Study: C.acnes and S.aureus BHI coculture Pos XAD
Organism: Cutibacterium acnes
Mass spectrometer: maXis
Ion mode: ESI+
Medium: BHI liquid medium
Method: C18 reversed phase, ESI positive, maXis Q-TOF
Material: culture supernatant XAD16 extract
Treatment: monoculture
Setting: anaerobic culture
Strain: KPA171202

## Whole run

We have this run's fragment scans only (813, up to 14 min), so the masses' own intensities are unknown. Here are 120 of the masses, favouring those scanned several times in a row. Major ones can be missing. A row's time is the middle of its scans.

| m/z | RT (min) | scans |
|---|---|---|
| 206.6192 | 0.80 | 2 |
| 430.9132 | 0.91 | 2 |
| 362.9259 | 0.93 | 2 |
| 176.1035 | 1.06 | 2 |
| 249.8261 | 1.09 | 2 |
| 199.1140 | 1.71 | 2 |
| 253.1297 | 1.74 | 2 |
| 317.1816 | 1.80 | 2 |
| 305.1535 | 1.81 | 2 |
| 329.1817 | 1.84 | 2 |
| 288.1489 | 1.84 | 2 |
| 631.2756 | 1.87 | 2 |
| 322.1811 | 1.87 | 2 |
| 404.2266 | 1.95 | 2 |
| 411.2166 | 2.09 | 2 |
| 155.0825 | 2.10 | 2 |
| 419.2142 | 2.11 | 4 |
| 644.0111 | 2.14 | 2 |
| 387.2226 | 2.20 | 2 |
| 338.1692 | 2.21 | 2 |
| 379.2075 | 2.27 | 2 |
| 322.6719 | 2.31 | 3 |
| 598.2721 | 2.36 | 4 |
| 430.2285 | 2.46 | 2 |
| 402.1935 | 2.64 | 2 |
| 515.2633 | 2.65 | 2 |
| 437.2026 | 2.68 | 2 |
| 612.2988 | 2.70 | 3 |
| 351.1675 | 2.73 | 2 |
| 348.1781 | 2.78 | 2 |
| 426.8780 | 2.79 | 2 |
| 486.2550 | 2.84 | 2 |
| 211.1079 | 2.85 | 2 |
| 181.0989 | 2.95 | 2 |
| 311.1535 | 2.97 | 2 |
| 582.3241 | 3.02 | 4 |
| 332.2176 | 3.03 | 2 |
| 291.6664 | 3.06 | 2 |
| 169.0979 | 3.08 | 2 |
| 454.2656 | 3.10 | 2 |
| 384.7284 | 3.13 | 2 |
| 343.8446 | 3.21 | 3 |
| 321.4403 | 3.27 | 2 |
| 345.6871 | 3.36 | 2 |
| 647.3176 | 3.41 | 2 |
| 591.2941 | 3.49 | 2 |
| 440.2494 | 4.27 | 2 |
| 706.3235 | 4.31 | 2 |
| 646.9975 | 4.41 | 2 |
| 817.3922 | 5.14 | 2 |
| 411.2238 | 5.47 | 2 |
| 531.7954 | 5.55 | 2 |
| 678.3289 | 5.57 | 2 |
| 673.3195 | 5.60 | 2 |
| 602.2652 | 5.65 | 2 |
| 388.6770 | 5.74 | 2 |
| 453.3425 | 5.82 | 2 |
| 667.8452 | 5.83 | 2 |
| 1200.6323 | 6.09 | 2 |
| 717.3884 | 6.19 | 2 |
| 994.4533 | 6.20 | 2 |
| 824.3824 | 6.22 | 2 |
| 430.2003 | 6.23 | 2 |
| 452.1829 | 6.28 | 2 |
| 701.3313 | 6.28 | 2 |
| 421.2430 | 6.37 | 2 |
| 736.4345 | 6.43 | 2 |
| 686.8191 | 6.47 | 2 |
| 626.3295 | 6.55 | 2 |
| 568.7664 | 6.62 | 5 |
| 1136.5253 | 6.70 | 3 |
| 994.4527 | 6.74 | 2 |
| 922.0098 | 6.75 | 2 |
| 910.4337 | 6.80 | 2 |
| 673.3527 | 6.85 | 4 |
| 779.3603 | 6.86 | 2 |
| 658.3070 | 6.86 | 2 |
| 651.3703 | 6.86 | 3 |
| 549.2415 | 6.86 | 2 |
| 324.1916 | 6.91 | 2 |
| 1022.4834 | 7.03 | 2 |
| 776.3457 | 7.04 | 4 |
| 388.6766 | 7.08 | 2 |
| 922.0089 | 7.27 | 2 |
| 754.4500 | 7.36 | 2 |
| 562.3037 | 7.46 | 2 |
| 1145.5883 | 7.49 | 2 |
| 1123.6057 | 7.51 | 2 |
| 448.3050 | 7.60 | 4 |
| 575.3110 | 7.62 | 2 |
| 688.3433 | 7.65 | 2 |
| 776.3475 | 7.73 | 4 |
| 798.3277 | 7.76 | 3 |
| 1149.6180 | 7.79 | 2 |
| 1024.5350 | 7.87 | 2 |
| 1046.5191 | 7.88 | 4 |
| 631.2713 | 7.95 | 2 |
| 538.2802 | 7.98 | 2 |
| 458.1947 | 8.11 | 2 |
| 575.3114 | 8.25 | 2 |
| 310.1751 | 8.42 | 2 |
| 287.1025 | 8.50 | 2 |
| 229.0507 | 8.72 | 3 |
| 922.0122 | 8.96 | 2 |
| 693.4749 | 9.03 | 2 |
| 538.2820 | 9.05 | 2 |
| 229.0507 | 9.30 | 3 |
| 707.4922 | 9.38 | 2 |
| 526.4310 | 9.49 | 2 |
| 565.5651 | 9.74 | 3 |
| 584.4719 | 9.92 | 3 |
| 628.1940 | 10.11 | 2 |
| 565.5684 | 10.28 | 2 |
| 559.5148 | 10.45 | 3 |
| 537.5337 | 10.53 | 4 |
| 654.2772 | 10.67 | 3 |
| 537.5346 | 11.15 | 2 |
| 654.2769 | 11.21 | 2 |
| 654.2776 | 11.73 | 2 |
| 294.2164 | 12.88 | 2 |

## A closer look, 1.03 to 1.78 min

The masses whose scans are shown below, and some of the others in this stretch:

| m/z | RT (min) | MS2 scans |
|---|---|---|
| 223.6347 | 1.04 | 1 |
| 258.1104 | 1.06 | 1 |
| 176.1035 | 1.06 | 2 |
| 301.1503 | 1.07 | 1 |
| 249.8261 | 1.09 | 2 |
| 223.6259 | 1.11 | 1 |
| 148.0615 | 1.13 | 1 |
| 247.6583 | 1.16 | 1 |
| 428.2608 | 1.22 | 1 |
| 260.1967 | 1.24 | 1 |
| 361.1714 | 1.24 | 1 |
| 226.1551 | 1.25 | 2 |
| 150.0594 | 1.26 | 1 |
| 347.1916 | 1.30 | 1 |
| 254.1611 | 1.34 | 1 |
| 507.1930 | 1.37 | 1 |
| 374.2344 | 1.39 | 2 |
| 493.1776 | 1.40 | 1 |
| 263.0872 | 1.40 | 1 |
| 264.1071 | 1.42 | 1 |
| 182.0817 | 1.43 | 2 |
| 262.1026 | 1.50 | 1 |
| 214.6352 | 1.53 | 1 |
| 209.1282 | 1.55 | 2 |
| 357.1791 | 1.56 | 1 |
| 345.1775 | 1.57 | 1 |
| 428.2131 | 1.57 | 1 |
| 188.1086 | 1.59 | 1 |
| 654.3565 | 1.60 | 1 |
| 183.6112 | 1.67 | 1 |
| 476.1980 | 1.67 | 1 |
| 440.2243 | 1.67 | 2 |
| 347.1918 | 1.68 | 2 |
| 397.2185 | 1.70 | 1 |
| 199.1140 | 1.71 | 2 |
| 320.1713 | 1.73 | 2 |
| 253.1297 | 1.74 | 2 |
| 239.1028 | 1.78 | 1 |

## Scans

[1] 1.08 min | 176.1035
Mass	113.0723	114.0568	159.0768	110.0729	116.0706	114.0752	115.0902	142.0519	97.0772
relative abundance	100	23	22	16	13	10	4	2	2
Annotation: Neutral formula C6H13N3O3 ([M+H]+); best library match Citrulline, SMILES N=C(O)NCCCC(N)C(=O)O. A positional isomer or stereoisomer could give the same spectrum.
Peaks:
  159.0768 = C6H11N2O3+ (loss of NH3)
  116.0706 = C5H10NO2+ (piece *CCCC(N)C(=O)O)
  113.0723 = C5H9N2O+ (loss of CH5NO2)
  97.0772 = C5H9N2+ (loss of CH5NO3)

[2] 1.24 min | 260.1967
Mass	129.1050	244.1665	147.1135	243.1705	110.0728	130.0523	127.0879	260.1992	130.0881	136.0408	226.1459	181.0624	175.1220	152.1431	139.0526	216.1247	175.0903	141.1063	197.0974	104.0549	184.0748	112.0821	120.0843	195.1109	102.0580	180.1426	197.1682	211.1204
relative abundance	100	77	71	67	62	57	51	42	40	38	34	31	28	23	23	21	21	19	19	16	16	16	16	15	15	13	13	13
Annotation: The ion is C12H26N3O3+. A better scan would help confirm this.

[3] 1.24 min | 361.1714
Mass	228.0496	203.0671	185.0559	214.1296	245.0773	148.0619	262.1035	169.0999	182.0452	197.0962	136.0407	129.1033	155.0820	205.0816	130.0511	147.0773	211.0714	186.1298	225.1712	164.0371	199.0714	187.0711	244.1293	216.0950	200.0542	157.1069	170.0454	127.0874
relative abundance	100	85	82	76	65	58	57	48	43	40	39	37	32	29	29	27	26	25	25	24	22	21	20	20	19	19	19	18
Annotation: Ion C14H25N4O7+, likely [M+H]+ of C14H24N4O7; structure open.
Peaks:
  262.1035 = C9H16N3O6+ (loss of C5H9NO)
  245.0773 = C9H13N2O6+ (loss of C5H12N2O)
  244.1293 = C10H18N3O4+ (loss of C4H7NO3)
  225.1712 = C11H21N4O+ (loss of C3H4O6)
  211.0714 = C9H11N2O4+ (loss of C5H14N2O3)
  205.0816 = C7H13N2O5+ (loss of C7H12N2O2)
  203.0671 = C7H11N2O5+ (loss of C7H14N2O2)
  200.0542 = C6H8N4O4+•
  199.0714 = C8H11N2O4+ (loss of C6H14N2O3)
  187.0711 = C7H11N2O4+ (loss of C7H14N2O3)
  185.0559 = C7H9N2O4+ (loss of C7H16N2O3)
  182.0452 = C8H8NO4+ (loss of C6H17N3O3)
  170.0454 = C7H8NO4+ (loss of C7H17N3O3)
  155.0820 = C7H11N2O2+
  148.0619 = C5H10NO4+
  147.0773 = C5H11N2O3+
  136.0407 = C7H6NO2+
  130.0511 = C5H8NO3+
  129.1033 = C6H13N2O+
  127.0874 = C6H11N2O+
Chance of each structure for C14H24N4O7 [M+H]+:
  Val-Asn-Glu, CC(C)C(N)C(=O)NC(CC(N)=O)C(=O)NC(CCC(=O)O)C(=O)O, p=0.51
  Val-Asp-Gln, CC(C)C(N)C(=O)NC(CC(=O)O)C(=O)NC(CCC(N)=O)C(=O)O, p=0.06
  something else, p=0.43

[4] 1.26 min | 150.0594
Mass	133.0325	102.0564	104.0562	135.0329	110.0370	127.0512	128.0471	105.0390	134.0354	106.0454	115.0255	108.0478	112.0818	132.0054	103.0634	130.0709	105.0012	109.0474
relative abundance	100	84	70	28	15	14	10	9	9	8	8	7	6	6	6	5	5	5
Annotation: Precursor loses NH3 to 133.0325, CH4S to 102.0564. Small ions: 102.0564 C4H8NO2+. No formula scored well. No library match.

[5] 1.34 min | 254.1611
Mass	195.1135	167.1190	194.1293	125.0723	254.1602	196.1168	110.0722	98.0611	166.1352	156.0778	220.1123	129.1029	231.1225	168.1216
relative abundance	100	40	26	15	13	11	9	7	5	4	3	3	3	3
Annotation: The ion is C11H20N5O2+.
Peaks:
  254.1602 = precursor
  195.1135 = C10H15N2O2+ (loss of CH5N3)
  194.1293 = C10H16N3O+ (loss of CH4N2O)
  167.1190 = C9H15N2O+ (loss of C2H5N3O)
  166.1352 = C9H16N3+ (loss of C2H4N2O2)
  125.0723 = C6H9N2O+ (loss of C5H11N3O)
  110.0722 = C5H8N3+ (loss of C6H12N2O2)
  98.0611 = C5H8NO+ (loss of C6H12N4O)

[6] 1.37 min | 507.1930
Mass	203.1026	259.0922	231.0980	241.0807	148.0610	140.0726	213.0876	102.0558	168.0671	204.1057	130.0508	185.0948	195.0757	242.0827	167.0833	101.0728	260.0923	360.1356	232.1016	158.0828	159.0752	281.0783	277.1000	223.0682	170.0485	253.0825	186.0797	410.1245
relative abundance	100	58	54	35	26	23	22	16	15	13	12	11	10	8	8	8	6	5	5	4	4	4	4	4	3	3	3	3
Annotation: Ion C19H31N4O12+, likely [M+H]+ of C19H30N4O12; structure open.
Peaks:
  260.0923 = C14H14NO4+
  259.0922 = C10H15N2O6+
  231.0980 = C9H15N2O5+
  213.0876 = C9H13N2O4+
  203.1026 = C8H15N2O4+
  195.0757 = C9H11N2O3+
  185.0948 = C11H11N3+•
  168.0671 = C8H10NO3+
  158.0828 = C7H12NO3+
  148.0610 = C5H10NO4+
  130.0508 = C5H8NO3+
  102.0558 = C4H8NO2+
Chance of each structure for C19H30N4O12 [M+H]+:
  CC(O)C(N)C(=O)NC(CCC(=O)O)C(=O)NC(CCC(=O)O)C(=O)NC(CCC(=O)O)C(=O)O (in silico), p=0.13
  something else, p=0.87

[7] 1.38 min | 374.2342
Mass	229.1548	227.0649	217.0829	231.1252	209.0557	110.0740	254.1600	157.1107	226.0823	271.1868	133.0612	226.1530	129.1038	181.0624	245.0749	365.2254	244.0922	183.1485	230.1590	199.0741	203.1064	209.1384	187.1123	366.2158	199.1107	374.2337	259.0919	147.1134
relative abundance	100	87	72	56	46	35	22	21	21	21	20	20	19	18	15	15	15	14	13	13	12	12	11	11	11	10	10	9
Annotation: Small ions: 129.1038 C6H13N2O+. No formula scored well. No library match.

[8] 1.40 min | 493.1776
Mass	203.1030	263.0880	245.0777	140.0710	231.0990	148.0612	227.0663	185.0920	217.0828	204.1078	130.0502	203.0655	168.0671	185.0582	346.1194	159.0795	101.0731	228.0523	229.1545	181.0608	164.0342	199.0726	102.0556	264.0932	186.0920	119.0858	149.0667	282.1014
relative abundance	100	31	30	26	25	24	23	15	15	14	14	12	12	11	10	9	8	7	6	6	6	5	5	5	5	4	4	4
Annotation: Ion C18H29N4O12+, likely [M+H]+ of C18H28N4O12; structure open.
Peaks:
  263.0880 = C9H15N2O7+
  245.0777 = C9H13N2O6+
  231.0990 = C9H15N2O5+
  229.1545 = C11H21N2O3+
  228.0523 = C9H10NO6+
  227.0663 = C9H11N2O5+
  217.0828 = C8H13N2O5+
  203.1030 = C8H15N2O4+
  199.0726 = C8H11N2O4+
  186.0920 = C12H12NO+
  185.0920 = C8H13N2O3+
  185.0582 = C10H7N3O+•
  181.0608 = C8H9N2O3+
  168.0671 = C8H10NO3+
  164.0342 = C8H6NO3+
  148.0612 = C5H10NO4+
  140.0710 = C7H10NO2+
  130.0502 = C5H8NO3+
  119.0858 = C9H11+
  102.0556 = C4H8NO2+
Chance of each structure for C18H28N4O12 [M+H]+:
  CC(O)C(N)C(=O)NC(CCC(=O)O)C(=O)NC(CC(=O)O)C(=O)NC(CCC(=O)O)C(=O)O (in silico), p=0.12
  something else, p=0.88

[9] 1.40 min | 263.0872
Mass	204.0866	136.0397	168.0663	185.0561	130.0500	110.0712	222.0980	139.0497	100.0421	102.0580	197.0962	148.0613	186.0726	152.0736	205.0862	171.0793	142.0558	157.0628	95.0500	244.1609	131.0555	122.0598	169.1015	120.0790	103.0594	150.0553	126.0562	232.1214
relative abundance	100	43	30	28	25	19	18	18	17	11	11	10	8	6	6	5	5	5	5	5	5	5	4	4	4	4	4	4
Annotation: Small ions: 130.0500 C5H8NO3+, 110.0712 C5H8N3+, 95.0500 C6H7O+. Candidate ion formulas, none certain: C9H15N2O7+, score 0.42. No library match.

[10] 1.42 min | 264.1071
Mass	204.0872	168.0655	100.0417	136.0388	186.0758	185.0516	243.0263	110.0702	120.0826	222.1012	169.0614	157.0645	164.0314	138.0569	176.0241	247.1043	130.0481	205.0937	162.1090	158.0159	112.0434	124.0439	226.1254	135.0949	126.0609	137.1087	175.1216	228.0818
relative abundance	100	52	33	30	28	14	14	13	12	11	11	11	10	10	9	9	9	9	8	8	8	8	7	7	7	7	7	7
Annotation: Ion formula probably C10H18NO7+.
Peaks:
  204.0872 = C8H14NO5+ (loss of C2H4O2)
  186.0758 = C8H12NO4+ (loss of C2H6O3)
  168.0655 = C8H10NO3+
  136.0388 = C7H6NO2+
Chance of each structure for C10H17NO7 [M+H]+:
  CC(=O)NC1C(O)OC(COC(C)=O)C(O)C1O, p=0.15
  CC(=O)NC1C(O)OC(CO)C(OC(C)=O)C1O, p=0.05
  something else, p=0.80

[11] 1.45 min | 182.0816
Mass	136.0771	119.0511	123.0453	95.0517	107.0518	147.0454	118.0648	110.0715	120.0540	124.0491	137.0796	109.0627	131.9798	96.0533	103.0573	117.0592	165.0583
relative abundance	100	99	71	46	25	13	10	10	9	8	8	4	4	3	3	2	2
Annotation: Ion formula probably C9H12NO3+. This ion alone may not settle the call.
Peaks:
  147.0454 = C9H7O2+ (loss of H2O + NH3)
  123.0453 = C7H7O2+ (loss of C2H5NO)

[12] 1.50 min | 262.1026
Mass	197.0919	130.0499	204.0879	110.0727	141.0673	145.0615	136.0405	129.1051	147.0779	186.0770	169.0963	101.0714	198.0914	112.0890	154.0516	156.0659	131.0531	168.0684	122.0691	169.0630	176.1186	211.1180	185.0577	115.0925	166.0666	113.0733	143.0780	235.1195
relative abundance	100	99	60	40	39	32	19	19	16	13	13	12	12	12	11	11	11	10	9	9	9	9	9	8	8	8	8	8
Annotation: Ion C9H16N3O6+, likely [M+H]+ of C9H15N3O6; structure open.
Peaks:
  204.0879 = C8H14NO5+ (loss of CH2N2O)
  186.0770 = C8H12NO4+ (loss of CH4N2O2)
  156.0659 = C7H10NO3+ (loss of C2H6N2O3)
  147.0779 = C5H11N2O3+ (loss of C4H5NO3)
  145.0615 = C5H9N2O3+ (loss of C4H7NO3)
  141.0673 = C6H9N2O2+ (loss of C3H7NO4)
  136.0405 = C7H6NO2+
  130.0499 = C5H8NO3+ (loss of C4H8N2O3)
  101.0714 = C4H9N2O+ (loss of C5H7NO5)
Chance of each structure for C9H15N3O6 [M+H]+:
  aspartylglutamine, NC(=O)CCC(NC(=O)C(N)CC(=O)O)C(=O)O, p=0.07
  gamma-Glutamylasparagine, NC(=O)CC(NC(=O)CCC(N)C(=O)O)C(=O)O, p=0.05
  something else, p=0.88

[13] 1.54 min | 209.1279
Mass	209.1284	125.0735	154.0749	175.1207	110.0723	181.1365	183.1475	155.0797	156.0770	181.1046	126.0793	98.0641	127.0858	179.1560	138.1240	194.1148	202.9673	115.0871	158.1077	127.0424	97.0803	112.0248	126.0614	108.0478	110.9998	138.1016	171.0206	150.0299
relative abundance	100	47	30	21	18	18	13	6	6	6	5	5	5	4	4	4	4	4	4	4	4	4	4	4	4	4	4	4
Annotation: Ion formula probably C11H17N2O2+.

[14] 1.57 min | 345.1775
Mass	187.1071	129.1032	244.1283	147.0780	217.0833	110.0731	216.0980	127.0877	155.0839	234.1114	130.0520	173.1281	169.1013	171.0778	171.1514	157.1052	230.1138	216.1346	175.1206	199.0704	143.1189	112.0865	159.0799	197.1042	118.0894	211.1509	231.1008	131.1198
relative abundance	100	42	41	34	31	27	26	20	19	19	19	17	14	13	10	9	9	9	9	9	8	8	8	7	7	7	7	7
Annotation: Ion C14H25N4O6+, likely [M+H]+ of C14H24N4O6; structure open.
Peaks:
  244.1283 = C10H18N3O4+ (loss of C4H7NO2)
  230.1138 = C9H16N3O4+ (loss of C5H9NO2)
  217.0833 = C8H13N2O5+ (loss of C6H12N2O)
  216.1346 = C9H18N3O3+ (loss of C5H7NO3)
  216.0980 = C8H14N3O4+ (loss of C6H11NO2)
  197.1042 = C8H13N4O2+ (loss of C6H12O4)
  187.1071 = C8H15N2O3+ (loss of C6H10N2O3)
  173.1281 = C8H17N2O2+ (loss of C6H8N2O4)
  171.0778 = C7H11N2O3+ (loss of C7H14N2O3)
  147.0780 = C5H11N2O3+ (loss of C9H14N2O3)
  143.1189 = C7H15N2O+
  130.0520 = C8H6N2+•
  129.1032 = C6H13N2O+
  127.0877 = C6H11N2O+
  112.0865 = C5H10N3+

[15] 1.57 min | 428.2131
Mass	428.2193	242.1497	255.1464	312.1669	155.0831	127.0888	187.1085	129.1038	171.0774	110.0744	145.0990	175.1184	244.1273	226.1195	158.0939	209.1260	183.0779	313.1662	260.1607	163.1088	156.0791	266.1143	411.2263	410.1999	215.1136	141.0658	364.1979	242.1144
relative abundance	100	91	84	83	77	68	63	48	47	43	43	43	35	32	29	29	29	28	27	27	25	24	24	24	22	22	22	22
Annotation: Precursor loses CH2O2 + H2O to 364.1979. Small ions: 141.0658 C6H9N2O2+, 129.1038 C6H13N2O+. Candidate ion formulas, none certain: C18H30N5O7+, score 0.17. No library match.

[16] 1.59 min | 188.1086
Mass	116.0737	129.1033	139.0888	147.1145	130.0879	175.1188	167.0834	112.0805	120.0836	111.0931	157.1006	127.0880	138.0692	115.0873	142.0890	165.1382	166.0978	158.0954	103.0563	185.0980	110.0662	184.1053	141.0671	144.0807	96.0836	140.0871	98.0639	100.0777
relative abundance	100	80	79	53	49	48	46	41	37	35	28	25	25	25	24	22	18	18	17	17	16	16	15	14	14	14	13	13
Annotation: Small ions: 144.0807 C10H10N+, 111.0931 C6H11N2+. No formula scored well. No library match.

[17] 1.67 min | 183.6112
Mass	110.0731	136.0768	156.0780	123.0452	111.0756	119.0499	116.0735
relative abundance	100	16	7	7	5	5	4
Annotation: No formula scored well. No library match.

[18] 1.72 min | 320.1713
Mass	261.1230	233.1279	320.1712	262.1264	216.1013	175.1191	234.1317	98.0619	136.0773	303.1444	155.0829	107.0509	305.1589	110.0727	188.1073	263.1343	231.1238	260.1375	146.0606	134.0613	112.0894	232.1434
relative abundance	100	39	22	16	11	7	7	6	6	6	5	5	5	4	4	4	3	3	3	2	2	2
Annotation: [M+H]+ of C15H21N5O3; a weak lead is N=C(N)NCCCC1NC(=O)C(Cc2ccc(O)cc2)NC1=O or something close to it.
Peaks:
  320.1712 = precursor
  303.1444 = C15H19N4O3+ (loss of NH3)
  188.1073 = C12H14NO+ (loss of C3H8N4O2)
  175.1191 = C6H15N4O2+ (loss of C9H7NO)
  155.0829 = C7H11N2O2+ (loss of C8H11N3O)
  136.0773 = C8H10NO+ (loss of C7H12N4O2)

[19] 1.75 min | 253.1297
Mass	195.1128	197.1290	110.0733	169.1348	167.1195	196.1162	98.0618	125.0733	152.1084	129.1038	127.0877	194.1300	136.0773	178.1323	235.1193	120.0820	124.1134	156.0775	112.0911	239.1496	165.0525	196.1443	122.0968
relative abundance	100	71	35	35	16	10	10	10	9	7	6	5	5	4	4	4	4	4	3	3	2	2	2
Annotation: [M+H]+ of C11H16N4O3; a weak lead is Pro-His, O=C(O)C(Cc1cnc[nH]1)NC(=O)C1CCCN1 or something close to it. Class: Carboxylic acids and derivatives.
Peaks:
  235.1193 = C11H15N4O2+ (loss of H2O)
  197.1290 = C10H17N2O2+ (loss of CN2O)
  195.1128 = C10H15N2O2+ (loss of CH2N2O)
  194.1300 = C10H16N3O+ (loss of CHNO2)
  169.1348 = C9H17N2O+ (loss of C2N2O2)
  167.1195 = C9H15N2O+ (loss of C2H2N2O2)
  152.1084 = C9H14NO+ (loss of C2H3N3O2)
  136.0773 = C8H10NO+ (loss of C3H7N3O2)
  129.1038 = C6H13N2O+ (loss of C5H4N2O2)
  127.0877 = C6H11N2O+ (loss of C5H6N2O2)
  124.1134 = C8H14N+ (loss of C3H3N3O3)
  120.0820 = C8H10N+ (loss of C3H7N3O3)
Chance of each structure for C11H16N4O3 [M+H]+:
  Pro-His, O=C(O)C(Cc1cnc[nH]1)NC(=O)C1CCCN1, p=0.39
  Histidylproline, NC(Cc1c[nH]cn1)C(=O)N1CCCC1C(=O)O, p=0.06
  something else, p=0.55

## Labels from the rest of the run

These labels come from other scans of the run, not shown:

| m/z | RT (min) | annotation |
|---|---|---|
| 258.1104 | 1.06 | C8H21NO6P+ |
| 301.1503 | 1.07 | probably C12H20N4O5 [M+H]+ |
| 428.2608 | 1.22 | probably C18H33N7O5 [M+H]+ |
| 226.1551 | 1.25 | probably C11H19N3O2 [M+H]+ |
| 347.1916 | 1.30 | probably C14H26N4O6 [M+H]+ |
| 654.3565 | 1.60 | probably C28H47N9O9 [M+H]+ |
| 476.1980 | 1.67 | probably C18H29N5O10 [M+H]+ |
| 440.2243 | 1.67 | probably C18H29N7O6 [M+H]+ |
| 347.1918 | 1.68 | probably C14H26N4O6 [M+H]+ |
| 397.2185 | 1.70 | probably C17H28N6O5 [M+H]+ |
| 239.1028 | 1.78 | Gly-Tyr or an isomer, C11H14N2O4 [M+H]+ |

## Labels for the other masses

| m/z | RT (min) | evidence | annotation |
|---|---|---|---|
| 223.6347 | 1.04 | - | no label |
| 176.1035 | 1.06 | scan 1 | putatively Citrulline, C6H13N3O3 [M+H]+ |
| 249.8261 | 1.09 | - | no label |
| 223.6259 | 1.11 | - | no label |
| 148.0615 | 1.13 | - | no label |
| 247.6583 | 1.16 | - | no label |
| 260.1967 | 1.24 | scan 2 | probably C12H26N3O3+ |
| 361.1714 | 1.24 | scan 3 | probably C14H24N4O7 [M+H]+ |
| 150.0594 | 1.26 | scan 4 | no label |
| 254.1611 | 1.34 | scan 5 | C11H20N5O2+ |
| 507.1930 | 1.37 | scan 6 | probably C19H30N4O12 [M+H]+ |
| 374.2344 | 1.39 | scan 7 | no label |
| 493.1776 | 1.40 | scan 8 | probably C18H28N4O12 [M+H]+ |
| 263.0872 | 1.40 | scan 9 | no label |
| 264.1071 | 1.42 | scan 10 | tentatively C10H18NO7+ |
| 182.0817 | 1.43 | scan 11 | tentatively C9H12NO3+ |
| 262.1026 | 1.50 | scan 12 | probably C9H15N3O6 [M+H]+ |
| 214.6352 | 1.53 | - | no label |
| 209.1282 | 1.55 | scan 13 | tentatively C11H17N2O2+ |
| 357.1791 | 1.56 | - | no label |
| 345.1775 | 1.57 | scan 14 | probably C14H24N4O6 [M+H]+ |
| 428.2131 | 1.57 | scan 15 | no label |
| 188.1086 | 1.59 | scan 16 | no label |
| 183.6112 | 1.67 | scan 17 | no label |
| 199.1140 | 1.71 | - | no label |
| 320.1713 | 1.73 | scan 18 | tentatively N=C(N)NCCCC1NC(=O)C(Cc2ccc(O)cc2)NC1=O or an isomer, C15H21N5O3 [M+H]+ |
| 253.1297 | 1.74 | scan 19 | tentatively Pro-His or an isomer, C11H16N4O3 [M+H]+ |